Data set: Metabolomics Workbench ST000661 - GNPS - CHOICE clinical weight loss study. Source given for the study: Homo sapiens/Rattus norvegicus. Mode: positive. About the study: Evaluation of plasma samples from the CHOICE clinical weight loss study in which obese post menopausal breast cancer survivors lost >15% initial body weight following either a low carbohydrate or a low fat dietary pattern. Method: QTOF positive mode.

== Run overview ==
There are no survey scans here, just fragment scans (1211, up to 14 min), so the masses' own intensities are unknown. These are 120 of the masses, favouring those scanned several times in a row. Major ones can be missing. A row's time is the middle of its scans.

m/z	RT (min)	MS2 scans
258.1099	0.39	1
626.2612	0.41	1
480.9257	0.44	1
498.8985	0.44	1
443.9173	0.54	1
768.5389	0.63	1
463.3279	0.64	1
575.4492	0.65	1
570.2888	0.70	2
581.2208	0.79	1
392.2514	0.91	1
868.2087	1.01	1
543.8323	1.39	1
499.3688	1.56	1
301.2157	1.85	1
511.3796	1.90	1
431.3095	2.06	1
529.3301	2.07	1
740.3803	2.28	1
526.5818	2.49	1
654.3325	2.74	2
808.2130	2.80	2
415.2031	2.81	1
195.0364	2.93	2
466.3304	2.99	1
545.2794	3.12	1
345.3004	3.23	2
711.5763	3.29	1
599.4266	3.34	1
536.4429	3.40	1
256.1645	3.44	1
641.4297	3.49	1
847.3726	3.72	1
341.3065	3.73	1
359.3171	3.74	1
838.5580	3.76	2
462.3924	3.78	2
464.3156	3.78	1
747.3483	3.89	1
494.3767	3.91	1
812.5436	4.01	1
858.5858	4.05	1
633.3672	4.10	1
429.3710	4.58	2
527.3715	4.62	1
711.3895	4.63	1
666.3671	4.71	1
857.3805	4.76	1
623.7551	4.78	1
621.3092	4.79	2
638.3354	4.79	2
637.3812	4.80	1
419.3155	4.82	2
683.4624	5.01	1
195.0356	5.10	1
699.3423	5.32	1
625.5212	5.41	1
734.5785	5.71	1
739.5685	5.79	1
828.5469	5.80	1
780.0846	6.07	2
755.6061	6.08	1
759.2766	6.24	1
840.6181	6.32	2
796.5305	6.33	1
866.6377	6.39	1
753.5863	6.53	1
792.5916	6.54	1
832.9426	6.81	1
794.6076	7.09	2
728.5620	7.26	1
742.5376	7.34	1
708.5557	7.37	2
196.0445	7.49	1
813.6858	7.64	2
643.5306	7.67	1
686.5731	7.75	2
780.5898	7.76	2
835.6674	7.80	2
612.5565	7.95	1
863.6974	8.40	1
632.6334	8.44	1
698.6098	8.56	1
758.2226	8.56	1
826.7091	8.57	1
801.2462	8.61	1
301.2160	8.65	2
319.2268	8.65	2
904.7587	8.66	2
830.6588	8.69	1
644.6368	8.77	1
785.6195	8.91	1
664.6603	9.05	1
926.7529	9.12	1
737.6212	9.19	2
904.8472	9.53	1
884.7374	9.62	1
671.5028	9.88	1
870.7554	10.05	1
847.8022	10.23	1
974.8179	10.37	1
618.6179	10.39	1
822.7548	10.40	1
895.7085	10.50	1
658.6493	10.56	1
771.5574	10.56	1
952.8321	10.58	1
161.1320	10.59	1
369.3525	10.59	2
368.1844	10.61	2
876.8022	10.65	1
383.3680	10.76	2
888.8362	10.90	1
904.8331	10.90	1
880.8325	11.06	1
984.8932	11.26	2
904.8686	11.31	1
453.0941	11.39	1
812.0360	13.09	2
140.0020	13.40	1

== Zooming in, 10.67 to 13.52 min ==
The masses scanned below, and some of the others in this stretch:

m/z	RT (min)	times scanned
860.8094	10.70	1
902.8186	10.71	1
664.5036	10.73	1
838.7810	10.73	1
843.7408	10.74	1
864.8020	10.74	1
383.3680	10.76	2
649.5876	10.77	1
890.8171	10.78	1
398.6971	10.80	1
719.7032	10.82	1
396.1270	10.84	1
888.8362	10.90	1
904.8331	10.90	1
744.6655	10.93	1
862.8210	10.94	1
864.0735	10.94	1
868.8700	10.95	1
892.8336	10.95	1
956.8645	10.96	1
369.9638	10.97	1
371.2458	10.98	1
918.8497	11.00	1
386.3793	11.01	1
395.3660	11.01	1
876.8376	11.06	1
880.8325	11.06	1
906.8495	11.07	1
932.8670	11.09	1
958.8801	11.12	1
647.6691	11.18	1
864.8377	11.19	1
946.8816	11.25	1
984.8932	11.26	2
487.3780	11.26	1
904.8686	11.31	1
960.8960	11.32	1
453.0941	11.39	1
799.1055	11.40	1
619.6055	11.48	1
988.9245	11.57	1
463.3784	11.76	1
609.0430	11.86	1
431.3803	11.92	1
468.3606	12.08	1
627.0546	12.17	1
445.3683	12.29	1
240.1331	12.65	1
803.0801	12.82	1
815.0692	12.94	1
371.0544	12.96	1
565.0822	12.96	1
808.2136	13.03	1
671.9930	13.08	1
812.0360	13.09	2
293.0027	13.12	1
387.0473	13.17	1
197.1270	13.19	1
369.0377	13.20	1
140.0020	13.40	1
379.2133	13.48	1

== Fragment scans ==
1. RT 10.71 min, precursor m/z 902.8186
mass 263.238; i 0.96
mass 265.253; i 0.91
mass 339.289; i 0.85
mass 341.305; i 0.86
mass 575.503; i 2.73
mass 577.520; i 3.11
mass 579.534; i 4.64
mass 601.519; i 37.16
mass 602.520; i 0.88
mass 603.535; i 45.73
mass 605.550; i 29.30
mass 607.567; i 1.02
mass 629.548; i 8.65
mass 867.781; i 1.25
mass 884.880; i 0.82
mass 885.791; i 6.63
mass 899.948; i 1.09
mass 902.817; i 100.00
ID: Lipid: TG 54:3 (C57H104O6, [M+NH4]+).
Peak assignments:
- 575.503 C37H67O4+
- 577.520 C37H69O4+
- 579.534 C37H71O4+
- 601.519 C39H69O4+
- 603.535 C39H71O4+
- 605.550 C39H73O4+
- 629.548 C41H73O4+
- 885.791 C57H105O6+
- 902.817 precursor

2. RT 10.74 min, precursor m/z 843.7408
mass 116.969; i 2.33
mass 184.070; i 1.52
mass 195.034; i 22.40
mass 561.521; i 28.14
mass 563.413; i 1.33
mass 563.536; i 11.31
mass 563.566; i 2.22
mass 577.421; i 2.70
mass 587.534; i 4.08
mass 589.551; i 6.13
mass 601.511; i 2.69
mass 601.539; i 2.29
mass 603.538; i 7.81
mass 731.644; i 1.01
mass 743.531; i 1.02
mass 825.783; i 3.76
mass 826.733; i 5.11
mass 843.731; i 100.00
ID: Ion formula probably C52H100NaO6+.
Peak assignments:
- 561.521 C35H70NaO3+
- 563.536 C35H72NaO3+
- 589.551 C37H74NaO3+
- 601.539 C36H73O6+
- 603.538 C39H71O4+

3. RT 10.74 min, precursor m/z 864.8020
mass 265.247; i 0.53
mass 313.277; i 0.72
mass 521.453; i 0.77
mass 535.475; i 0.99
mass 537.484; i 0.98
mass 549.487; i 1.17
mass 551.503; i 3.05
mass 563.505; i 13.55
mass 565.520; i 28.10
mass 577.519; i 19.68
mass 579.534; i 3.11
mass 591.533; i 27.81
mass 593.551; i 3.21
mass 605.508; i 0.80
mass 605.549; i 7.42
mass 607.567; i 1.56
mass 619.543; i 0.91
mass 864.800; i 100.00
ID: Lipid: TG 51:1 (C54H102O6, [M+NH4]+). Sum composition; the individual chains are not resolved.
Peak assignments:
- 549.487 C35H65O4+
- 551.503 C35H67O4+
- 563.505 C36H67O4+
- 565.520 C36H69O4+
- 577.519 C37H69O4+
- 579.534 C37H71O4+
- 591.533 C38H71O4+
- 593.551 C38H73O4+
- 605.549 C39H73O4+
- 607.567 C39H75O4+
- 864.800 precursor

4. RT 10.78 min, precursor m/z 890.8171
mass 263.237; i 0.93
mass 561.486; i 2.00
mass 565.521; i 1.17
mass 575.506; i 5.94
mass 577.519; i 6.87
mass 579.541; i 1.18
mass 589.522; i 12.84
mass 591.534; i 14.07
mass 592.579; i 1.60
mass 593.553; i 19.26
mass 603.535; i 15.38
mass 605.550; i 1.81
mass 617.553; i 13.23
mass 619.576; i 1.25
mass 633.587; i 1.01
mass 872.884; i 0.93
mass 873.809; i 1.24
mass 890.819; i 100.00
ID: Level 3: TG 53:2 | C56H104O6 | [M+NH4]+.
Peak assignments:
- 263.237 C18H31O+
- 561.486 C36H65O4+
- 565.521 C36H69O4+
- 575.506 C37H67O4+
- 577.519 C37H69O4+
- 589.522 C38H69O4+
- 591.534 C38H71O4+
- 593.553 C38H73O4+
- 603.535 C39H71O4+
- 605.550 C39H73O4+
- 617.553 C40H73O4+
- 890.819 precursor

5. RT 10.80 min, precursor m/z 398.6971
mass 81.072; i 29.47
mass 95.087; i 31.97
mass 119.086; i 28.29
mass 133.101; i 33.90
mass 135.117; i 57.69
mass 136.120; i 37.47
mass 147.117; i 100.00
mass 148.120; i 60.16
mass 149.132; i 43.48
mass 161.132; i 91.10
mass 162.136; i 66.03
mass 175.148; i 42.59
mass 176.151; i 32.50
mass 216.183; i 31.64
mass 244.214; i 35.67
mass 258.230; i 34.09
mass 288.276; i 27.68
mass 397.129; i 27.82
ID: By mass alone: 161.132 C12H17+, 149.132 C11H17+, 147.117 C11H15+, 135.117 C10H15+, 133.101 C10H13+, 119.086 C9H11+.

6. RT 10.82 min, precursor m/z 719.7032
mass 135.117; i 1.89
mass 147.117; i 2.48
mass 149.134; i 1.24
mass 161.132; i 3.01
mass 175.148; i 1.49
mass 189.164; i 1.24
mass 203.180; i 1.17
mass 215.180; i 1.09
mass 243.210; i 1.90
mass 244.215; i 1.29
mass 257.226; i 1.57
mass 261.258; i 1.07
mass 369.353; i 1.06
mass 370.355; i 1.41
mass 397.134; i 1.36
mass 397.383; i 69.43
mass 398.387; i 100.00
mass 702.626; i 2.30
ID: Formula candidates: C46H91N2O3+, score 0.55. Top candidate: [M+H]+ of C46H90N2O3.

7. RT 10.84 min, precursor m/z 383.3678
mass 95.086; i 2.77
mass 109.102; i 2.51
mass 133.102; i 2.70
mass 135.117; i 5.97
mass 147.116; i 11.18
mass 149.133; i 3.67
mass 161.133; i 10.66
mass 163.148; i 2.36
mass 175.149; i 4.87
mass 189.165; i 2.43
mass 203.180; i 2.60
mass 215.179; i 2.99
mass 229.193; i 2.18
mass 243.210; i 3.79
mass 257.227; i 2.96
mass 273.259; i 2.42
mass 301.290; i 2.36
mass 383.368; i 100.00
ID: Composition C28H47+; not identified further. Class: Steroids and steroid derivatives.
Peak assignments:
- 95.086 C7H11+
- 109.102 C8H13+
- 133.102 C10H13+
- 135.117 C10H15+
- 147.116 C11H15+
- 149.133 C11H17+
- 161.133 C12H17+
- 163.148 C12H19+
- 175.149 C13H19+
- 189.165 C14H21+
- 203.180 C15H23+
- 215.179 C16H23+
- 257.227 C19H29+
- 273.259 C20H33+
- 301.290 C22H37+
- 383.368 precursor

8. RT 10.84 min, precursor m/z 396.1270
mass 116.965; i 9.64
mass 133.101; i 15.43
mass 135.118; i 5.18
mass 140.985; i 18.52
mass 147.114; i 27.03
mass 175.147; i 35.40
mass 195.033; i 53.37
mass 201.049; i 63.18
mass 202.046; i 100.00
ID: By mass alone: 135.118 C10H15+, 133.101 C10H13+.

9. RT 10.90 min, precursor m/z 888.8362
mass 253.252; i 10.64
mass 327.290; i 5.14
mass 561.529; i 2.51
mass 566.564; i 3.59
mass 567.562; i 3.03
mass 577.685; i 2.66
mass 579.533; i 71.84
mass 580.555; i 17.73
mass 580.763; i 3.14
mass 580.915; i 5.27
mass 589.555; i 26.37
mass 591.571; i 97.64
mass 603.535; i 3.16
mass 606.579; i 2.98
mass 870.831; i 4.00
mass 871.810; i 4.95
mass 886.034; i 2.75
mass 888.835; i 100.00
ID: Ion formula probably C57H110NO5+.
Peak assignments:
- 253.252 C17H33O+
- 327.290 C20H39O3+
- 579.533 C37H71O4+
- 589.555 C39H73O3+
- 591.571 C39H75O3+
- 870.831 C57H108NO4+
- 871.810 C57H107O5+
- 888.835 precursor

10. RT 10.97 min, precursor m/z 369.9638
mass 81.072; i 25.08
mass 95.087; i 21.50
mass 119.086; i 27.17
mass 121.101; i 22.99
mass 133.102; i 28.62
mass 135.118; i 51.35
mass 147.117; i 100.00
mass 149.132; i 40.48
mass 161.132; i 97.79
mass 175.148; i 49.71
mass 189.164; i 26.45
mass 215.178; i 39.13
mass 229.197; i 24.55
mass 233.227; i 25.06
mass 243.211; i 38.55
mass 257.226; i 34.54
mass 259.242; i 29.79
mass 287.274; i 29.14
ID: By mass alone: 161.132 C12H17+, 149.132 C11H17+, 147.117 C11H15+, 135.118 C10H15+, 133.102 C10H13+, 121.101 C9H13+, 119.086 C9H11+.

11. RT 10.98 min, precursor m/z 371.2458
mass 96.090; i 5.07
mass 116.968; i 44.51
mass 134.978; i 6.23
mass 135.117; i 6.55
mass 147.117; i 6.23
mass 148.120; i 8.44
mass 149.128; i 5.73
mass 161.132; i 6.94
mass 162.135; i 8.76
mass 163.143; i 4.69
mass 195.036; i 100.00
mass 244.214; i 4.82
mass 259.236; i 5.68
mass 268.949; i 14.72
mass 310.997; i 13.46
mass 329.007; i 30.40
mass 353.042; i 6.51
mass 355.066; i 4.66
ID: By mass alone: 161.132 C12H17+, 149.128 C6H17N2O2+, 147.117 C11H15+, 135.117 C10H15+.

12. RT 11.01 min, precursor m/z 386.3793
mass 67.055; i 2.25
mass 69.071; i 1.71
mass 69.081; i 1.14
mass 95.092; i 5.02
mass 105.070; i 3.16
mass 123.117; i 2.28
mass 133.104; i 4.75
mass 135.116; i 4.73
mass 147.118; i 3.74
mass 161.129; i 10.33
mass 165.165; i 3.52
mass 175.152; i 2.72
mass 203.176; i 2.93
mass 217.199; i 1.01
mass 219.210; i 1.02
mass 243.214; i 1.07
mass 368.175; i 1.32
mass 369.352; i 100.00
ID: Neutral losses: NH3 to 369.352. Formula candidates: C27H48N+, score 0.45.

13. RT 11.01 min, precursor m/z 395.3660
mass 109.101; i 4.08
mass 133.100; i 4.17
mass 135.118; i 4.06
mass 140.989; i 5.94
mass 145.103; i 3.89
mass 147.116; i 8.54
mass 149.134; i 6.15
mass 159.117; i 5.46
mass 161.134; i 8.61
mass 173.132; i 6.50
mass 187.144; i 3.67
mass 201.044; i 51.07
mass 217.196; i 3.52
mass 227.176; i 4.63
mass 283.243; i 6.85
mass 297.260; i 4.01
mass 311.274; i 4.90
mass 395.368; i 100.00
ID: Ion formula probably C29H47+. A better scan would help confirm this.

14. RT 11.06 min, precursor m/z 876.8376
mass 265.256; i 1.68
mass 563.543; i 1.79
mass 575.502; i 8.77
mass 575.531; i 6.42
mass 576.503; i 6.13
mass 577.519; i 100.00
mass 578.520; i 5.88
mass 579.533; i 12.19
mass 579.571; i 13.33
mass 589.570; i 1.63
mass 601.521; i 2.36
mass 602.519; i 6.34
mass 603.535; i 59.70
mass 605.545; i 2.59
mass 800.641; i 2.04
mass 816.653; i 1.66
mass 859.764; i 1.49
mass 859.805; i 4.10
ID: Ion C56H110NO5+, likely [M+NH4]+ of C56H106O5; structure open. Class: Glycerolipids.
Peak assignments:
- 577.519 C37H69O4+
- 579.533 C37H71O4+
- 579.571 C38H75O3+

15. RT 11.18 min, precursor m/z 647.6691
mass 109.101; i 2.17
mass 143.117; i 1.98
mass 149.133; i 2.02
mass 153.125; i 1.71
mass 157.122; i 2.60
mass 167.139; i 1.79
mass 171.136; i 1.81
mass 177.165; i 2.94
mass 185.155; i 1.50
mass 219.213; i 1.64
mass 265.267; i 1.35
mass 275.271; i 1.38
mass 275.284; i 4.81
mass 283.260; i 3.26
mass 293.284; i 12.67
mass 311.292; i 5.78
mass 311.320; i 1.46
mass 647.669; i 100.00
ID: Ion formula probably C44H87O2+.

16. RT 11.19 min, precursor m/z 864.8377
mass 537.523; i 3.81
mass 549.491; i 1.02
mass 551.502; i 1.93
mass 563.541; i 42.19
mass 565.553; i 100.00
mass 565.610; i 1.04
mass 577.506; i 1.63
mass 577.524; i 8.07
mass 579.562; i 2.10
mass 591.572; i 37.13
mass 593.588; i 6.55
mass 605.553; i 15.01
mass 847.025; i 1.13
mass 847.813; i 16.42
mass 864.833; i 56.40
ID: Neutral losses: NH3 to 847.813. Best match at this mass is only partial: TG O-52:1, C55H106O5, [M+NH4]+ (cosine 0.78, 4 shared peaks).

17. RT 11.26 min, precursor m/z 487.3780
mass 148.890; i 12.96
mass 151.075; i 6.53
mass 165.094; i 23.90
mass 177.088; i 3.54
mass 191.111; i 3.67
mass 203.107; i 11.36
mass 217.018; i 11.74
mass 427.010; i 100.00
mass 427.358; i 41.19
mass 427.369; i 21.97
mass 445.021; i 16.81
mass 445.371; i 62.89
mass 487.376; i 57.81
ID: Composition C31H51O4+; not identified further. A better scan would help confirm this. Much of the strong signal is not assigned to this ion.

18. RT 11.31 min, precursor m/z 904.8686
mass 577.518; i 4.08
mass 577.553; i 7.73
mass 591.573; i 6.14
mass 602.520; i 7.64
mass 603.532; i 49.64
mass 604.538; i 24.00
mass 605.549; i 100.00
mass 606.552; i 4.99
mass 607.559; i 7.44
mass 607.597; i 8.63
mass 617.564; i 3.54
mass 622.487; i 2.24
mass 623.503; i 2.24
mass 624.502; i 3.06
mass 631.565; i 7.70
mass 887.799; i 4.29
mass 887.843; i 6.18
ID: Ion formula probably C58H114NO5+. This ion alone may not settle the call.
Peak assignments:
- 577.518 C37H69O4+
- 591.573 C39H75O3+
- 605.549 C39H73O4+
- 887.843 C58H111O5+

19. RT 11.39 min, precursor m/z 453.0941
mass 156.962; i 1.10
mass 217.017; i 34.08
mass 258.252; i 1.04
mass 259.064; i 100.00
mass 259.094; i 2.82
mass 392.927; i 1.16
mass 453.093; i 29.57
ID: Formula candidates: C17H22N2NaO9S+, score 0.36.

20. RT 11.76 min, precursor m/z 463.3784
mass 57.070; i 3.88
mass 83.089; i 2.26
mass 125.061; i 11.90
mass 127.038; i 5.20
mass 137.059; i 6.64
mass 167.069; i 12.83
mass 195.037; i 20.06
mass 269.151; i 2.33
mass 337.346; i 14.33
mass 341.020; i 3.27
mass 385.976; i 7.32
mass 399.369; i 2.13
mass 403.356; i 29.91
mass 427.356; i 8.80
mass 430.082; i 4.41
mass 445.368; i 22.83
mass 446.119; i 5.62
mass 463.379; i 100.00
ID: Ion C29H51O4+, likely [M+H]+ of C29H50O4; structure open. A better scan would help confirm this.
Peak assignments:
- 57.070 C4H9+
- 127.038 C6H7O3+
- 337.346 C23H45O+
- 403.356 C27H47O2+
- 427.356 C29H47O2+
- 445.368 C29H49O3+
- 463.379 precursor
Candidates for C29H50O4 [M+H]+, with the chance of each:
- CC(=O)C12OC(C)(CCCC(C)CCCC(C)CCCC(C)C)CCC1(O)C(=O)C(C)=C2C (0.14)
- CCCCCCCCCCCCCCCCCCCCCCC(=O)Cc1cc(O)cc(=O)o1 (in silico) (0.07)
- Alpha-Tocospiro A, CC(=O)C1(O)C(C)=C(C)C(=O)C12CCC(C)(CCCC(C)CCCC(C)CCCC(C)C)O2 (0.05)
- none of these (0.74)

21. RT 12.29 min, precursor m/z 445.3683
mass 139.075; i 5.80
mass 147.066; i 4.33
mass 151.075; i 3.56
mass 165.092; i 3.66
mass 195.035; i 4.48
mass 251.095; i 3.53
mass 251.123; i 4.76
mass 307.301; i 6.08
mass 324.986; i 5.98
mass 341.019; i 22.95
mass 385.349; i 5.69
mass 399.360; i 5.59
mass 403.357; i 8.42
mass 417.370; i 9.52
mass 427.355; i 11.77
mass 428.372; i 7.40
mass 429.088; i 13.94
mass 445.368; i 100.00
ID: Reads as siloxane background ion.

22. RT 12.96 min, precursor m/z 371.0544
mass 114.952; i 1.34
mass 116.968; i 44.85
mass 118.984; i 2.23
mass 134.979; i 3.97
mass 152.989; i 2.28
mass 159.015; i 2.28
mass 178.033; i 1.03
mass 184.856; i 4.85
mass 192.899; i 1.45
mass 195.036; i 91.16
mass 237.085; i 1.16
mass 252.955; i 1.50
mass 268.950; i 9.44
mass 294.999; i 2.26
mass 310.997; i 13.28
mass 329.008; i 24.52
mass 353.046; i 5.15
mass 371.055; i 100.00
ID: Reads as metal adduct ion.

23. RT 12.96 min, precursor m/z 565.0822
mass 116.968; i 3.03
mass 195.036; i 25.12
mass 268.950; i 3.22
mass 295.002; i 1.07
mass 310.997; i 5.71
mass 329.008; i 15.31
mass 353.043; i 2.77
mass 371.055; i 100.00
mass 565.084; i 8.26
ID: Formula candidates: C27H22N2O8PS+, score 0.08.

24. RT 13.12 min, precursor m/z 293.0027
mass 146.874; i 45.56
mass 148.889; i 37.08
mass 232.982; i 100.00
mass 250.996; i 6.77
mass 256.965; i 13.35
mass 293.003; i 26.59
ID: Reads as inorganic or metal-containing ion.

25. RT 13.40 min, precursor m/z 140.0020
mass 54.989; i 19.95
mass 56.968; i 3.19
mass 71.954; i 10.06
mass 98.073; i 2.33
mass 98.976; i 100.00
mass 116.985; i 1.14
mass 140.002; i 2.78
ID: Reads as inorganic or metal-containing ion.

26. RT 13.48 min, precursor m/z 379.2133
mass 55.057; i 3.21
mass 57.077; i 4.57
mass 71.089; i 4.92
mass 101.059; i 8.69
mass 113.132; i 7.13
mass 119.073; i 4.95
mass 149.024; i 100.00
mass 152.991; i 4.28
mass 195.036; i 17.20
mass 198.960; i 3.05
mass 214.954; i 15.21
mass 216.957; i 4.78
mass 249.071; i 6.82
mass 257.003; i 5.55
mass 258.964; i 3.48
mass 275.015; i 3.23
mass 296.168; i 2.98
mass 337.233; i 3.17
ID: Ion formula probably C21H31O6+.
Peak assignments:
- 101.059 C5H9O2+
- 113.132 C8H17+
- 149.024 C8H5O3+

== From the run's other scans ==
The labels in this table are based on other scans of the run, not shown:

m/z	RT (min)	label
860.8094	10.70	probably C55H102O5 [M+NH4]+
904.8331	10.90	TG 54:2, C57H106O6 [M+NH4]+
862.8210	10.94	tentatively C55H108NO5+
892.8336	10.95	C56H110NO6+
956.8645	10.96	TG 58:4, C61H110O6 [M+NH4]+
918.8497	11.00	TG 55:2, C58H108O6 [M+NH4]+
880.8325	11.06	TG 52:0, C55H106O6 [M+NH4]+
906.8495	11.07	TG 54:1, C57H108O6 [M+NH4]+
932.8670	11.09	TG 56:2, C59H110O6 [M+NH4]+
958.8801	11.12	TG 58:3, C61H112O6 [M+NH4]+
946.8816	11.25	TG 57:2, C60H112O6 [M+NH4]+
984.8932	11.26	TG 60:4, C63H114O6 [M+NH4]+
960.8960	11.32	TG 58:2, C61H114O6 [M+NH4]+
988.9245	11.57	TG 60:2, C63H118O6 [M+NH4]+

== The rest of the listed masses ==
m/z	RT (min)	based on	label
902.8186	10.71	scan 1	TG 54:3, C57H104O6 [M+NH4]+
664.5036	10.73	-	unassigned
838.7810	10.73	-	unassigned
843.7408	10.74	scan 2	tentatively C52H100NaO6+
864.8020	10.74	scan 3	TG 51:1, C54H102O6 [M+NH4]+
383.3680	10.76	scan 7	C28H47+
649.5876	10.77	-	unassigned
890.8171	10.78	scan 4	TG 53:2, C56H104O6 [M+NH4]+
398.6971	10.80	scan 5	unassigned
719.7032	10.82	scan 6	unassigned
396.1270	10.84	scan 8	unassigned
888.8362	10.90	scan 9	tentatively C57H110NO5+
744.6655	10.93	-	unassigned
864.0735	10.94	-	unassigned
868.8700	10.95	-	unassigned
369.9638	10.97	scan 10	unassigned
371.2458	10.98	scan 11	unassigned
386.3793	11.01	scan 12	unassigned
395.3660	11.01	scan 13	tentatively C29H47+
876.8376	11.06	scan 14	probably C56H106O5 [M+NH4]+
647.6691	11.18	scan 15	tentatively C44H87O2+
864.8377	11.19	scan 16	unassigned
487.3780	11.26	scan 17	probably C31H51O4+ (the spectrum may be mixed)
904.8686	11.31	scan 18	tentatively C58H114NO5+
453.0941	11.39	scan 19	unassigned
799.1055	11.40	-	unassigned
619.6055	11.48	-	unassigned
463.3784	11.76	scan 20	probably C29H50O4 [M+H]+
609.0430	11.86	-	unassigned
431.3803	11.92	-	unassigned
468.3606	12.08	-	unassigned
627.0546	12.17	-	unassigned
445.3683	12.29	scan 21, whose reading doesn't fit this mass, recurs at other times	unassigned (perhaps background, or a peak's tail)
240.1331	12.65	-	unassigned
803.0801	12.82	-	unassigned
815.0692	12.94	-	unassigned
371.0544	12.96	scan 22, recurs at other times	probably a metal adduct ion (perhaps background, or a peak's tail)
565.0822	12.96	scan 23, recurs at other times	unassigned (perhaps background, or a peak's tail)
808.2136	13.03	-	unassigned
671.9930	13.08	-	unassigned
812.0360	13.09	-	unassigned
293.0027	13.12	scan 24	probably an inorganic or metal-containing ion
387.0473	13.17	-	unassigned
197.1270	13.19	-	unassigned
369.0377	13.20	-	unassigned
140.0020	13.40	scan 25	probably an inorganic or metal-containing ion
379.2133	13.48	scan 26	tentatively C21H31O6+